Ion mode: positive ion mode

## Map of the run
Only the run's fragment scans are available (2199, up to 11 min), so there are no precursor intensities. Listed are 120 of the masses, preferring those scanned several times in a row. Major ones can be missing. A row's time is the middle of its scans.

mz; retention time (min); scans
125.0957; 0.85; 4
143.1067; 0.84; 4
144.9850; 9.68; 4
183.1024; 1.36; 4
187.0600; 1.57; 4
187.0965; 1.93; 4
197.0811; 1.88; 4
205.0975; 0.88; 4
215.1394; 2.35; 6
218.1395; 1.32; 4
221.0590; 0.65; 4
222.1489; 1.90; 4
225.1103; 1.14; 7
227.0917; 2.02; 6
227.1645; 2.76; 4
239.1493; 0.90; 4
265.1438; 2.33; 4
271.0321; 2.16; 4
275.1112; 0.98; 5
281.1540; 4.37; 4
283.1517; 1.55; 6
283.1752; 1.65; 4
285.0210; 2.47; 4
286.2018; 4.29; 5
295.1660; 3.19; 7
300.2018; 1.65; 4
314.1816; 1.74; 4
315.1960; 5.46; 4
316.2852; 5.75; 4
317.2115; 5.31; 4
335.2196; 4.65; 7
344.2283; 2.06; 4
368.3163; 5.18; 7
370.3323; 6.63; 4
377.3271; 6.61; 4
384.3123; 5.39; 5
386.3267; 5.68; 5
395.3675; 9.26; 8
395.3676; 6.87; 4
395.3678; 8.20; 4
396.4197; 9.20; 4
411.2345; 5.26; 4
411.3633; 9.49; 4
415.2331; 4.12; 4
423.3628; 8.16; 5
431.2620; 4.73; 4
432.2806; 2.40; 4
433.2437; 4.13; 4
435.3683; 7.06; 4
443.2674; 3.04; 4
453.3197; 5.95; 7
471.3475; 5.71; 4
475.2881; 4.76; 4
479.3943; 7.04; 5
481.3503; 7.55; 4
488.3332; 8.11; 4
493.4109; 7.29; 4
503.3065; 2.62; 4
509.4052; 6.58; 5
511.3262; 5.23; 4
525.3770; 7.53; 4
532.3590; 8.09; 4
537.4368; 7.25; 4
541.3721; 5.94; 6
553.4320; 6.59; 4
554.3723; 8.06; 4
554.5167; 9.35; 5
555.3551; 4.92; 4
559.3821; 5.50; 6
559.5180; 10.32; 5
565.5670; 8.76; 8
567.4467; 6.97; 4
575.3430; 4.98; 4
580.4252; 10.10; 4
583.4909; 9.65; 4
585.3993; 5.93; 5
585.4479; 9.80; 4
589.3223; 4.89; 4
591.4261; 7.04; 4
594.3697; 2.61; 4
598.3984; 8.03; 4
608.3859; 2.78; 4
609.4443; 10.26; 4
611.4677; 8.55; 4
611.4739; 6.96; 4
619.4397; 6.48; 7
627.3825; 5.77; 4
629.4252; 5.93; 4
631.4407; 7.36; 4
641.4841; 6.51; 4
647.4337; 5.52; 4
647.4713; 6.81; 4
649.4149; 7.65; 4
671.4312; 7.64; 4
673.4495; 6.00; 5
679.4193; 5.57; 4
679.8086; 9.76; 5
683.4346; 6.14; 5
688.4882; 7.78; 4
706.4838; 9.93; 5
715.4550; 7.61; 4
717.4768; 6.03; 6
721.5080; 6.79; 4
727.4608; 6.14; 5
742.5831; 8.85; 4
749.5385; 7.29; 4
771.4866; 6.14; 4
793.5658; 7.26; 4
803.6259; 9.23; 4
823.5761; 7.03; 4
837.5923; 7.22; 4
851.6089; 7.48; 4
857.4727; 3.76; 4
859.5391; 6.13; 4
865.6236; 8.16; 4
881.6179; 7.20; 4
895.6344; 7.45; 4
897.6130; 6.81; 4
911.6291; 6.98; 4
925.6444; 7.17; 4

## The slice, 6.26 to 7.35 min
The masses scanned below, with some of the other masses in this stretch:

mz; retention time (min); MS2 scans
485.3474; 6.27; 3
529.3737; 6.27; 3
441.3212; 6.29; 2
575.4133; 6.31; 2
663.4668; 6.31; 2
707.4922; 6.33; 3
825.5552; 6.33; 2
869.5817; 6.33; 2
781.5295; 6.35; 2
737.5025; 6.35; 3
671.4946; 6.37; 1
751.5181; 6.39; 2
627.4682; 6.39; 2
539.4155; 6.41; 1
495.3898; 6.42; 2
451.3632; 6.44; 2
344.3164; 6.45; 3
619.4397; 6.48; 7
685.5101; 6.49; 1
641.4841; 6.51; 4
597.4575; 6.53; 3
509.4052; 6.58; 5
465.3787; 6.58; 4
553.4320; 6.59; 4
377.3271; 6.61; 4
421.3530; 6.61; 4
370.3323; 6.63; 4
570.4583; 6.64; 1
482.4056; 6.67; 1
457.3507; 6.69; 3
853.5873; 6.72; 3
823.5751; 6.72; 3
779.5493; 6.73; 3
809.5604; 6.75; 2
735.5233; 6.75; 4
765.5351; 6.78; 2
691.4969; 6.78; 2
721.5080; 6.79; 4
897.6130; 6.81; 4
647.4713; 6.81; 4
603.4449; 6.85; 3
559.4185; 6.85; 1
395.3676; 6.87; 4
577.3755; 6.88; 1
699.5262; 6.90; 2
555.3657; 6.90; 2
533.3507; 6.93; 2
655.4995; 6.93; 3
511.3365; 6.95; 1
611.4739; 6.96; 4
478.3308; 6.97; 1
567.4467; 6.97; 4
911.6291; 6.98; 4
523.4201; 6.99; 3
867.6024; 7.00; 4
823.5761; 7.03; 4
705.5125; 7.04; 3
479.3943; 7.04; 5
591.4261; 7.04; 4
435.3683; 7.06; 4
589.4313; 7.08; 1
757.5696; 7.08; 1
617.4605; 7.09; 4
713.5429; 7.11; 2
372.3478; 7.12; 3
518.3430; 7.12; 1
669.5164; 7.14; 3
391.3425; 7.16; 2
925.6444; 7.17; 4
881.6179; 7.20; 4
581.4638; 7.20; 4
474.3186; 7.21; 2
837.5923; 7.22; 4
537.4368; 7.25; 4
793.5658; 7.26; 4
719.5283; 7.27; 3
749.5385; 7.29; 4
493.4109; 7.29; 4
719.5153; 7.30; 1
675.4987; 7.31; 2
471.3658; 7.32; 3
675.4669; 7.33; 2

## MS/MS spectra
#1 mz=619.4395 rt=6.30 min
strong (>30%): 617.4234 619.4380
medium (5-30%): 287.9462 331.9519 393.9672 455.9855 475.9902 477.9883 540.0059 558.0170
Ion formula probably C31H64NaO10+. Another ion of the same compound would help confirm this.

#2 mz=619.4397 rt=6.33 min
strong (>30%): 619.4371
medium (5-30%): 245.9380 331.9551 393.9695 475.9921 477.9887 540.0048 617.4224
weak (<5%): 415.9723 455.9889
Ion formula probably C31H64NaO10+. Another ion of the same compound would help confirm this.

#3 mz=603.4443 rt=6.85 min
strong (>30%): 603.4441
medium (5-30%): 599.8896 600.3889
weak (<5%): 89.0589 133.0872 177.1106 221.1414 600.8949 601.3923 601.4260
Fragments with one fitting formula: 89.0589 C4H9O2+. Possible markers: 89.0589 (polyethylene glycol unit). No confident formula. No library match.

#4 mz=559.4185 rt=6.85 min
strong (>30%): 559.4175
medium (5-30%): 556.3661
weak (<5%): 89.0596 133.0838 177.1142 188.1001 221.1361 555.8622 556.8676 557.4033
Fragments with one fitting formula: 89.0596 C4H9O2+. Possible markers: 89.0596 (polyethylene glycol unit). No confident formula. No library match.

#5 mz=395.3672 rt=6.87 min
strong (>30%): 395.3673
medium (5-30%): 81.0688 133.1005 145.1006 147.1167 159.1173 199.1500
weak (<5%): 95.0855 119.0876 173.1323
Ion formula probably C29H47+.
Possible structures (probability):
Ikshusterol, CCC(CCC(C)C1CCC2C3C(O)C=C4CC(O)CCC4(C)C3CCC12C)C(C)C as [M+H-2H2O]+ 19%
Stigmast-4-ene-3,6-diol, CCC(CCC(C)C1CCC2C3CC(O)C4=CC(O)CCC4(C)C3CCC12C)C(C)C as [M+H-2H2O]+ 4%
CCC(CCC(C)C1CCC2C3C=CC4=CC=CCC4(C)C3CCC12C)C(C)C as [M+H]+ 4%
none of these 73%
Fragment ions:
81.0688 C6H9+
95.0855 C7H11+
133.1005 C10H13+
145.1006 C11H13+
147.1167 C11H15+
159.1173 C12H15+
173.1323 C13H17+
395.3673 C29H47+ (precursor)

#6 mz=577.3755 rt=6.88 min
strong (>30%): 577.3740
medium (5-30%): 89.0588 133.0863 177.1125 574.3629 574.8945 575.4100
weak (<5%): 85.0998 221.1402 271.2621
Ion formula probably C33H53O8+. This scan alone may not settle the call.

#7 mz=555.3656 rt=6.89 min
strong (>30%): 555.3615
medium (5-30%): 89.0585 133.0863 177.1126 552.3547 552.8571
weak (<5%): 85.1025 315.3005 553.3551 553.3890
Fragments with one fitting formula: 133.0863 C6H13O3+. Possible markers: 133.0863 (polyethylene glycol unit). No confident formula. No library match.

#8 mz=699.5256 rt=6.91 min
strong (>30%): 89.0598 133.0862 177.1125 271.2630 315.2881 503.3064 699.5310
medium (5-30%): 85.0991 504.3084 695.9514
C36H75O12+; most likely C36H74O12 as [M+H]+. No structure assigned.
Possible structures for C36H74O12 [M+H]+ (probability):
CCCCCCCCCCCCCCOCCOCCOCCOCCOCCOCCOCCOCCOCCOCCOCCO 20%
CCCCCCCCCCCCCOCCOCCOCCOCC(C)OCCOCCOCCOCCOCCOCCOCCO (in silico) 5%
none of these 75%
Fragment ions:
89.0598 C4H9O2+
133.0862 C6H13O3+
177.1125 C8H17O4+
271.2630 C17H35O2+
315.2881 C19H39O3+
503.3064 C22H47O12+
699.5310 C36H75O12+ (precursor)

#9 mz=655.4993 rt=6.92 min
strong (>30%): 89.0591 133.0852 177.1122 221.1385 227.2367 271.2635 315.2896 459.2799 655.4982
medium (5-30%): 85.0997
C34H71O11+; most likely C34H70O11 as [M+H]+. No structure assigned.
Fragment ions:
89.0591 C4H9O2+
133.0852 C6H13O3+
177.1122 C8H17O4+
221.1385 C10H21O5+
227.2367 C15H31O+
271.2635 C17H35O2+
315.2896 C19H39O3+
459.2799 C20H43O11+
655.4982 C34H71O11+ (precursor)

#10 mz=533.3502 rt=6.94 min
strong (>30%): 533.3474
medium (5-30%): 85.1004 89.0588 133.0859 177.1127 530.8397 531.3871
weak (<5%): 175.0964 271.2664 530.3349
Fragments with one fitting formula: 133.0859 C6H13O3+, 85.1004 C6H13+. Possible markers: 133.0859 (polyethylene glycol unit). No confident formula. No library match.

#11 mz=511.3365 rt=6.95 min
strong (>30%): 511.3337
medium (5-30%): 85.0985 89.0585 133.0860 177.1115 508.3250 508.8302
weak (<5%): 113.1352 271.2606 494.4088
Fragments with one fitting formula: 133.0860 C6H13O3+. Possible markers: 133.0860 (polyethylene glycol unit). No confident formula. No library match.

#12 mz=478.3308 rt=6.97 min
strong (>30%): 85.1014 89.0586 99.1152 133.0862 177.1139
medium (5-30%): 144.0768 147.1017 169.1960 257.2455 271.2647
Fragments with one fitting formula: 147.1017 C7H15O3+, 144.0768 C5H10N3O2+, 133.0862 C6H13O3+, 85.1014 C6H13+. Possible markers: 133.0862 (polyethylene glycol unit). No confident formula. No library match.

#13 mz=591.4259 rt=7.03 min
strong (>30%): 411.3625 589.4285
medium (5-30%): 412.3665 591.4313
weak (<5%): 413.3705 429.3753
Ion formula probably C35H59O7+. This scan alone may not settle the call.

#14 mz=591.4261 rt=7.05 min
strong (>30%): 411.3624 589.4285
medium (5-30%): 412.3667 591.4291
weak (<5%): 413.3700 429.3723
C35H59O7+; most likely C35H58O7 as [M+H]+. No structure assigned.

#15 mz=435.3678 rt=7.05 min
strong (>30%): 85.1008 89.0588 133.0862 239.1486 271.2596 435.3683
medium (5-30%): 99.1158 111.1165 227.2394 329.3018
C24H51O6+; most likely C24H50O6 as [M+H]+. No structure assigned.
Possible structures for C24H50O6 [M+H]+ (probability):
CCCCCCCCCCCCCCOCCOCCOCCOCCOCCO 38%
CCCCCCCCOCCOCCOCCOCCOCCOCCCCCC 12%
none of these 50%
Fragment ions:
85.1008 C6H13+
99.1158 C7H15+
111.1165 C8H15+
239.1486 C10H23O6+
435.3683 C24H51O6+ (precursor)

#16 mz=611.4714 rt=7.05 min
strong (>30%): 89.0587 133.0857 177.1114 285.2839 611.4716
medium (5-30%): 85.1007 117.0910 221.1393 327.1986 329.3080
C32H67O10+; most likely C32H66O10 as [M+H]+. No structure assigned. This scan alone may not settle the call.
Possible structures for C32H66O10 [M+H]+ (probability):
CCCCCCCCCCCCCCOCCOCCOCCOCCOCCOCCOCCOCCOCCO 31%
CC(C)(C)OCCCCCCCCCCCCOCCOCCOCCOCCOCCOCCOCCOCCO 5%
CCCCCCCCCCCCOCCCCOCCOCCOCCOCCOCCOCCOCCOCCO 3%
none of these 61%
Fragment ions:
85.1007 C6H13+
89.0587 C4H9O2+
117.0910 C6H13O2+
133.0857 C6H13O3+
177.1114 C8H17O4+
611.4716 C32H67O10+ (precursor)

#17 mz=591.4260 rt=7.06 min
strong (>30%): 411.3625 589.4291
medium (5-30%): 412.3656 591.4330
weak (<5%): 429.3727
C35H59O7+; most likely C35H58O7 as [M+H]+. No structure assigned. Some main peaks are unassigned, so the spectrum may be mixed.

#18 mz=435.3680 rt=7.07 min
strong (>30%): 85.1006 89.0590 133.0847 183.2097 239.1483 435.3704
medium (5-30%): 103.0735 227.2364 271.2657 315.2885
Fragments with one fitting formula: 89.0590 C4H9O2+, 85.1006 C6H13+. Possible markers: 89.0590 (polyethylene glycol unit). No confident formula. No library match.

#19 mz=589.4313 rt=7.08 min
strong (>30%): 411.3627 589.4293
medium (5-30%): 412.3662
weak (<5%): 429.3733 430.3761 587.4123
Ion formula probably C30H62NaO9+. Another ion of the same compound would help confirm this.

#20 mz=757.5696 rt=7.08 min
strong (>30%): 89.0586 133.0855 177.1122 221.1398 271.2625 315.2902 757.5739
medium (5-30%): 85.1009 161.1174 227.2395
Ion formula probably C39H81O13+. This scan alone may not settle the call.
Fragment ions:
85.1009 C6H13+
89.0586 C4H9O2+
133.0855 C6H13O3+
161.1174 C8H17O3+
177.1122 C8H17O4+
271.2625 C17H35O2+
315.2902 C19H39O3+
757.5739 C39H81O13+ (precursor)

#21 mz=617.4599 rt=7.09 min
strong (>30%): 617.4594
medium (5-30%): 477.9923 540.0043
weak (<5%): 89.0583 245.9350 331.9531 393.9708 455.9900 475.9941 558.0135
No confident formula. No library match.

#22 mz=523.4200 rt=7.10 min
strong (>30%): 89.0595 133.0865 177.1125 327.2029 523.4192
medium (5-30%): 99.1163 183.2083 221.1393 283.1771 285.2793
Ion formula probably C28H59O8+. This scan alone may not settle the call.
Possible structures for C28H58O8 [M+H]+ (probability):
CCCCCCCCCCCCCCOCCOCCOCCOCCOCCOCCOCCO 31%
CCCCCCCCOCCOCCOCCOCCOCCOCCOCCOCCCCCC 3%
CC(C)(C)OCCCCCCCCCCCCOCCOCCOCCOCCOCCOCCO 3%
none of these 63%
Fragment ions:
99.1163 C7H15+
285.2793 C18H37O2+
523.4192 C28H59O8+ (precursor)

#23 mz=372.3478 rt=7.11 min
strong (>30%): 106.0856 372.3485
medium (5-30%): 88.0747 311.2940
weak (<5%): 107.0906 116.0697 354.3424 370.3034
Tentatively N,N-bis(2-hydroxyethyl)octadecanamide, CCCCCCCCCCCCCCCCCC(=O)N(CCO)CCO or a related isomer (C22H45NO3, [M+H]+). This scan alone may not settle the call.
Fragment ions:
88.0747 C4H10NO+
106.0856 C4H12NO2+
311.2940 C20H39O2+ loss of C2H7NO

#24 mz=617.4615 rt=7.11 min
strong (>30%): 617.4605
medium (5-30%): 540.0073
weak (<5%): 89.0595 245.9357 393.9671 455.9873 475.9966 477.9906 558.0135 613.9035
Fragments with one fitting formula: 89.0595 C4H9O2+. Possible markers: 89.0595 (polyethylene glycol unit). No confident formula. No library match.

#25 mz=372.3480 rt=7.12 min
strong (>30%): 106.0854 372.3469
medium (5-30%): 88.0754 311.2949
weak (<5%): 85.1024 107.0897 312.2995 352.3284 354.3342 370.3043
Composition C22H46NO3+; not identified further. This scan alone may not settle the call.
Possible structures for C22H45NO3 [M+H]+ (probability):
N,N-bis(2-hydroxyethyl)octadecanamide, CCCCCCCCCCCCCCCCCC(=O)N(CCO)CCO 41%
none of these 59%
Fragment ions:
88.0754 C4H10NO+
106.0854 C4H12NO2+
311.2949 C20H39O2+ loss of C2H7NO
372.3469 C22H46NO3+ (precursor)

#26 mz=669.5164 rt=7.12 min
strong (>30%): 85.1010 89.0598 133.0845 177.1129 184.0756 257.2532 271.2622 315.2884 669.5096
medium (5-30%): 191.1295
Fragments with one fitting formula: 89.0598 C4H9O2+, 85.1010 C6H13+. Possible markers: 89.0598 (polyethylene glycol unit). No confident formula. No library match.

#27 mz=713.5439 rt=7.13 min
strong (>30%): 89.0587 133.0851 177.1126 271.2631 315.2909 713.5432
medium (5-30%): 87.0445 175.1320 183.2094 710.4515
Fragments with one fitting formula: 87.0445 C4H7O2+. No confident formula. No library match.

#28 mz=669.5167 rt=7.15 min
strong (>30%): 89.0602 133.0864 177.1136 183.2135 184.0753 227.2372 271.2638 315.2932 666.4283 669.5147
Fragments with one fitting formula: 133.0864 C6H13O3+, 89.0602 C4H9O2+. Possible markers: 133.0864 (polyethylene glycol unit), 89.0602 (polyethylene glycol unit). No confident formula. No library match.

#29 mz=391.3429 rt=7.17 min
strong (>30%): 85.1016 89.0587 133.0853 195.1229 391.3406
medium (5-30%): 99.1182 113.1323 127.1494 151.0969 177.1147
C22H47O5+; most likely C22H46O5 as [M+H]+. No structure assigned. This scan alone may not settle the call.
Possible structures for C22H46O5 [M+H]+ (probability):
2-[2-[2-(2-tetradecoxyethoxy)ethoxy]ethoxy]ethanol, CCCCCCCCCCCCCCOCCOCCOCCOCCO 27%
2-[2-[2-(2-tetradecan-6-yloxyethoxy)ethoxy]ethoxy]ethanol, CCCCCCCCC(CCCCC)OCCOCCOCCOCCO 5%
1-[2-[2-[2-(2-hexoxyethoxy)ethoxy]ethoxy]ethoxy]octane, CCCCCCCCOCCOCCOCCOCCOCCCCCC 5%
1-[2-[2-[2-(2-heptoxyethoxy)ethoxy]ethoxy]ethoxy]heptane, CCCCCCCOCCOCCOCCOCCOCCCCCCC 4%
2-[2-[2-(2-tetradecan-4-yloxyethoxy)ethoxy]ethoxy]ethanol, CCCCCCCCCCC(CCC)OCCOCCOCCOCCO 3%
none of these 56%
Fragment ions:
85.1016 C6H13+
113.1323 C8H17+
151.0969 C6H15O4+
195.1229 C8H19O5+
391.3406 C22H47O5+ (precursor)

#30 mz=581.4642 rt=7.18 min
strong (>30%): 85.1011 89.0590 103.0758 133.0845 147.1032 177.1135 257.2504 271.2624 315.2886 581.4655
Fragments with one fitting formula: 103.0758 C5H11O2+, 89.0590 C4H9O2+, 85.1011 C6H13+. Possible markers: 89.0590 (polyethylene glycol unit). No confident formula. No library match.

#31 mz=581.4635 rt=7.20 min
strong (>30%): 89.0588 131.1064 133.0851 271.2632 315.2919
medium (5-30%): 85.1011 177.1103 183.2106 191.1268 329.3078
Ion formula probably C31H65O9+. This scan alone may not settle the call.
Possible structures for C31H64O9 [M+H]+ (probability):
CCCCCCCCCCCCCCCOCCOCCOCCOCCOCCOCCOCCOCCO 10%
CCCCCCCCCCCCOCC(C)OCC(C)OCC(C)OCCOCCOCCOCCOCCO 6%
CCCCCCCCCCCCOCCOCCOCCOCCOCCOCCOCCOCCOC(C)C 3%
CCCCCCCCCCCCCCOCC(C)OCCOCCOCCOCCOCCOCCOCCO 3%
none of these 78%
Fragment ions:
85.1011 C6H13+
131.1064 C7H15O2+
183.2106 C13H27+
191.1268 C9H19O4+
271.2632 C17H35O2+

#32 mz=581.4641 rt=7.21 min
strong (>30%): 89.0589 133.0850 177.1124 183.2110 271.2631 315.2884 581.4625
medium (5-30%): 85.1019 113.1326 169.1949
Tentatively CCCCCCCCCCCCOCC(C)OCC(C)OCC(C)OCCOCCOCCOCCOCCO or a related isomer (C31H64O9, [M+H]+). Class: Organooxygen compounds.
Fragment ions:
85.1019 C6H13+
113.1326 C8H17+
169.1949 C12H25+
183.2110 C13H27+
271.2631 C17H35O2+
315.2884 C19H39O3+
581.4625 C31H65O9+ (precursor)

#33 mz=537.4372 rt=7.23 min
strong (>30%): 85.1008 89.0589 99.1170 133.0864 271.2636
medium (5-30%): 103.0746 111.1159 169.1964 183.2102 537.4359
C29H61O8+; most likely C29H60O8 as [M+H]+. No structure assigned.
Possible structures for C29H60O8 [M+H]+ (probability):
CCCCCCCCCCCCCOCC(C)OCC(C)OCCOCCOCCOCCOCCO 11%
none of these 89%
Fragment ions:
85.1008 C6H13+
99.1170 C7H15+
103.0746 C5H11O2+
111.1159 C8H15+
183.2102 C13H27+
271.2636 C17H35O2+
537.4359 C29H61O8+ (precursor)

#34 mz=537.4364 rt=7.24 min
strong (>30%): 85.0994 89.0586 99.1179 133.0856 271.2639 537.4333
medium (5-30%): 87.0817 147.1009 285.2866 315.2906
Ion formula probably C29H61O8+. Another ion of the same compound would help confirm this.

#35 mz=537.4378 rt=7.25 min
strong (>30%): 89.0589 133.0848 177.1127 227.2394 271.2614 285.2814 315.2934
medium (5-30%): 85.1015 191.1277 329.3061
Ion formula probably C29H61O8+. Another ion of the same compound would help confirm this.
Fragment ions:
85.1015 C6H13+
191.1277 C9H19O4+

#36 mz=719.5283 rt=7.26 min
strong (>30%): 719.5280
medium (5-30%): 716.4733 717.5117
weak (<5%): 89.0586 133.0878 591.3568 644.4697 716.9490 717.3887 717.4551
No confident formula. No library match.

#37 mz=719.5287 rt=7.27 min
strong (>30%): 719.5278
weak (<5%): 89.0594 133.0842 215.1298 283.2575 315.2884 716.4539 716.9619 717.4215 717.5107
Fragments with one fitting formula: 89.0594 C4H9O2+. Possible markers: 89.0594 (polyethylene glycol unit). No confident formula. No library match.

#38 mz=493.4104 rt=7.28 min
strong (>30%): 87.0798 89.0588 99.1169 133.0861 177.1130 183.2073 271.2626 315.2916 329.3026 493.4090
Ion formula probably C27H57O7+.

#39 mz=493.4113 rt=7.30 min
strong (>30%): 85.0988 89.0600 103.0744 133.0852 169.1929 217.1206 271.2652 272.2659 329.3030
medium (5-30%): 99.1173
Ion formula probably C27H57O7+. This scan alone may not settle the call.

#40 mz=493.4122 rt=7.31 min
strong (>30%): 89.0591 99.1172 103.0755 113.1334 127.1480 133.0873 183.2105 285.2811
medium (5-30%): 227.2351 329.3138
Ion formula probably C27H57O7+. This scan alone may not settle the call.

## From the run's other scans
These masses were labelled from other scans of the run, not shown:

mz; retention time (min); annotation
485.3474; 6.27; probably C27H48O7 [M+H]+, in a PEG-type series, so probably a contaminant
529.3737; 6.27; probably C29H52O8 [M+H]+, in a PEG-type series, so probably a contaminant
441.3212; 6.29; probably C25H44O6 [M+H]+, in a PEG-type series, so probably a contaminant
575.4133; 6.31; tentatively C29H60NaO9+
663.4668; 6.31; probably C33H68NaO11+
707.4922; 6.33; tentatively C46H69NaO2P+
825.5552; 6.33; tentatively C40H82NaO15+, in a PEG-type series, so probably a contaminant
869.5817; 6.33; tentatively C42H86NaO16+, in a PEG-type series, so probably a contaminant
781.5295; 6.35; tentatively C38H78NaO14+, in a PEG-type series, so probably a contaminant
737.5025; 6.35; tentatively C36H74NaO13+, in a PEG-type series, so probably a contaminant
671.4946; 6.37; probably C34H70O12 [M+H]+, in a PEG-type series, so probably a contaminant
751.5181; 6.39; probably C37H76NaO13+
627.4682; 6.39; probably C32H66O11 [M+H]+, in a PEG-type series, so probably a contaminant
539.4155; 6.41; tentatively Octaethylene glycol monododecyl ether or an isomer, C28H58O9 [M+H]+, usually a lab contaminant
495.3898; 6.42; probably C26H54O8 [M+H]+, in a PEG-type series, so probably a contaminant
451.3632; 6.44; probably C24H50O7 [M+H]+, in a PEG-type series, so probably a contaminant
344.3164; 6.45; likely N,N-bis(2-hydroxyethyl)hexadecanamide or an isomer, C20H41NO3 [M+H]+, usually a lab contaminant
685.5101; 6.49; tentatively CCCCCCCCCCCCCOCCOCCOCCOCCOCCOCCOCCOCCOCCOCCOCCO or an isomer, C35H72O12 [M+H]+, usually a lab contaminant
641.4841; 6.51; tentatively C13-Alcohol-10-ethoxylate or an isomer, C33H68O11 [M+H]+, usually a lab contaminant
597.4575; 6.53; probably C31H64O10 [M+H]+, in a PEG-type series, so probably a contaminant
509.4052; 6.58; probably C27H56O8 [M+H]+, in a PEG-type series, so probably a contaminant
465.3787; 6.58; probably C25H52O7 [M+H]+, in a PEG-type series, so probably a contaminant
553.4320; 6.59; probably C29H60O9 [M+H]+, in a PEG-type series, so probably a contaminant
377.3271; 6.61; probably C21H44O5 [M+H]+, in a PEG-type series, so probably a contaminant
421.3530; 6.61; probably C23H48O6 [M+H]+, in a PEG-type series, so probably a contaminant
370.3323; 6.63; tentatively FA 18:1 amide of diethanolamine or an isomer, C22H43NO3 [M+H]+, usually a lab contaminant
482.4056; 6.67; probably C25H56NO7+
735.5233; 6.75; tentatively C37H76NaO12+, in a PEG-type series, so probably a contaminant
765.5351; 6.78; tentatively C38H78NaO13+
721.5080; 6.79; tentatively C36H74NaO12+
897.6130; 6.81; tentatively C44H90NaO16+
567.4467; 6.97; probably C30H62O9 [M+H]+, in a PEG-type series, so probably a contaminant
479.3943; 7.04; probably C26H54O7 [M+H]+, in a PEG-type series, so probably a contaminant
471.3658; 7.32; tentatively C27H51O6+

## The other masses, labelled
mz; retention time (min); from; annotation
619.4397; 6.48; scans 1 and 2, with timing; probably [M+Na]+ of the molecule that gives 597.4575 (C31H64O10), in a PEG-type series, so probably a contaminant
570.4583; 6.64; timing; probably [M+NH4]+ of the molecule that gives 553.4320 (C29H60O9), in a PEG-type series, so probably a contaminant
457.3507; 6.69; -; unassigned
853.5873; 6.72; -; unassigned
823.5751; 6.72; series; probably a PEG-type polymer or detergent, one of a series 44.026 Da apart in neutral mass
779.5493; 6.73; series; probably a PEG-type polymer or detergent, one of a series 44.026 Da apart in neutral mass
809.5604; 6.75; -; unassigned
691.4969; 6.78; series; probably a PEG-type polymer or detergent, one of a series 44.026 Da apart in neutral mass
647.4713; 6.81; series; probably a PEG-type polymer or detergent, one of a series 44.026 Da apart in neutral mass
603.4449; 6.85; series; probably a PEG-type polymer or detergent, one of a series 44.026 Da apart in neutral mass
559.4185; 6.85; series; probably a PEG-type polymer or detergent, one of a series 44.026 Da apart in neutral mass
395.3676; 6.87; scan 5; tentatively C29H47+
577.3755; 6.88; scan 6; tentatively C33H53O8+
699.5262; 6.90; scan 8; probably C36H74O12 [M+H]+, in a PEG-type series, so probably a contaminant
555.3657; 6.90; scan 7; unassigned
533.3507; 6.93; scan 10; unassigned
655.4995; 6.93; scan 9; probably C34H70O11 [M+H]+, in a PEG-type series, so probably a contaminant
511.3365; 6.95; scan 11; unassigned
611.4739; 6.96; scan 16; probably C32H66O10 [M+H]+, in a PEG-type series, so probably a contaminant
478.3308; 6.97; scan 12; unassigned
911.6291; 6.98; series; probably a PEG-type polymer or detergent, one of a series 44.026 Da apart in neutral mass
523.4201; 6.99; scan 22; tentatively C28H59O8+, in a PEG-type series, so probably a contaminant
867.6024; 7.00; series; probably a PEG-type polymer or detergent, one of a series 44.026 Da apart in neutral mass
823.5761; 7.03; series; probably a PEG-type polymer or detergent, one of a series 44.026 Da apart in neutral mass
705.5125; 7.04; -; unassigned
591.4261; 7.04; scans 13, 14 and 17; probably C35H58O7 [M+H]+
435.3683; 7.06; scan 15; probably C24H50O6 [M+H]+, in a PEG-type series, so probably a contaminant
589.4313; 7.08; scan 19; tentatively C30H62NaO9+
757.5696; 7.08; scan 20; tentatively C39H81O13+
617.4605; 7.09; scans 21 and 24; unassigned
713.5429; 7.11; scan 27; unassigned
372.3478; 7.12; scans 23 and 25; tentatively N,N-bis(2-hydroxyethyl)octadecanamide or an isomer, C22H45NO3 [M+H]+, usually a lab contaminant
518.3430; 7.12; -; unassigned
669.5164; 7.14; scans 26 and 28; unassigned
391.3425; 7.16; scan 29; probably C22H46O5 [M+H]+, in a PEG-type series, so probably a contaminant
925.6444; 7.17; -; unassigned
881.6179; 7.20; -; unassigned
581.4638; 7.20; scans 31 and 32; tentatively CCCCCCCCCCCCOCC(C)OCC(C)OCC(C)OCCOCCOCCOCCOCCO or an isomer, C31H64O9 [M+H]+, usually a lab contaminant
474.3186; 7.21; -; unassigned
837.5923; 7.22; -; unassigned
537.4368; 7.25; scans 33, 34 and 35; probably C29H60O8 [M+H]+
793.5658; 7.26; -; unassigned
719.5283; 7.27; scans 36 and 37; unassigned
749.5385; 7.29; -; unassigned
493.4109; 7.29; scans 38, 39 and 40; tentatively C27H57O7+
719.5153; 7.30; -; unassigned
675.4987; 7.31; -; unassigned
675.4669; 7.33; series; probably a PEG-type polymer or detergent, one of a series 44.026 Da apart in neutral mass

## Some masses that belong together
- At 6.53 min, 2 masses probably come from one molecule, C31H64O10, in a PEG-type series, so probably a contaminant: 597.4575 [M+H]+ and 619.4397 [M+Na]+.
- At 6.59 min, 2 masses probably come from one molecule, C29H60O9, in a PEG-type series, so probably a contaminant: 553.4320 [M+H]+ and 570.4583 [M+NH4]+.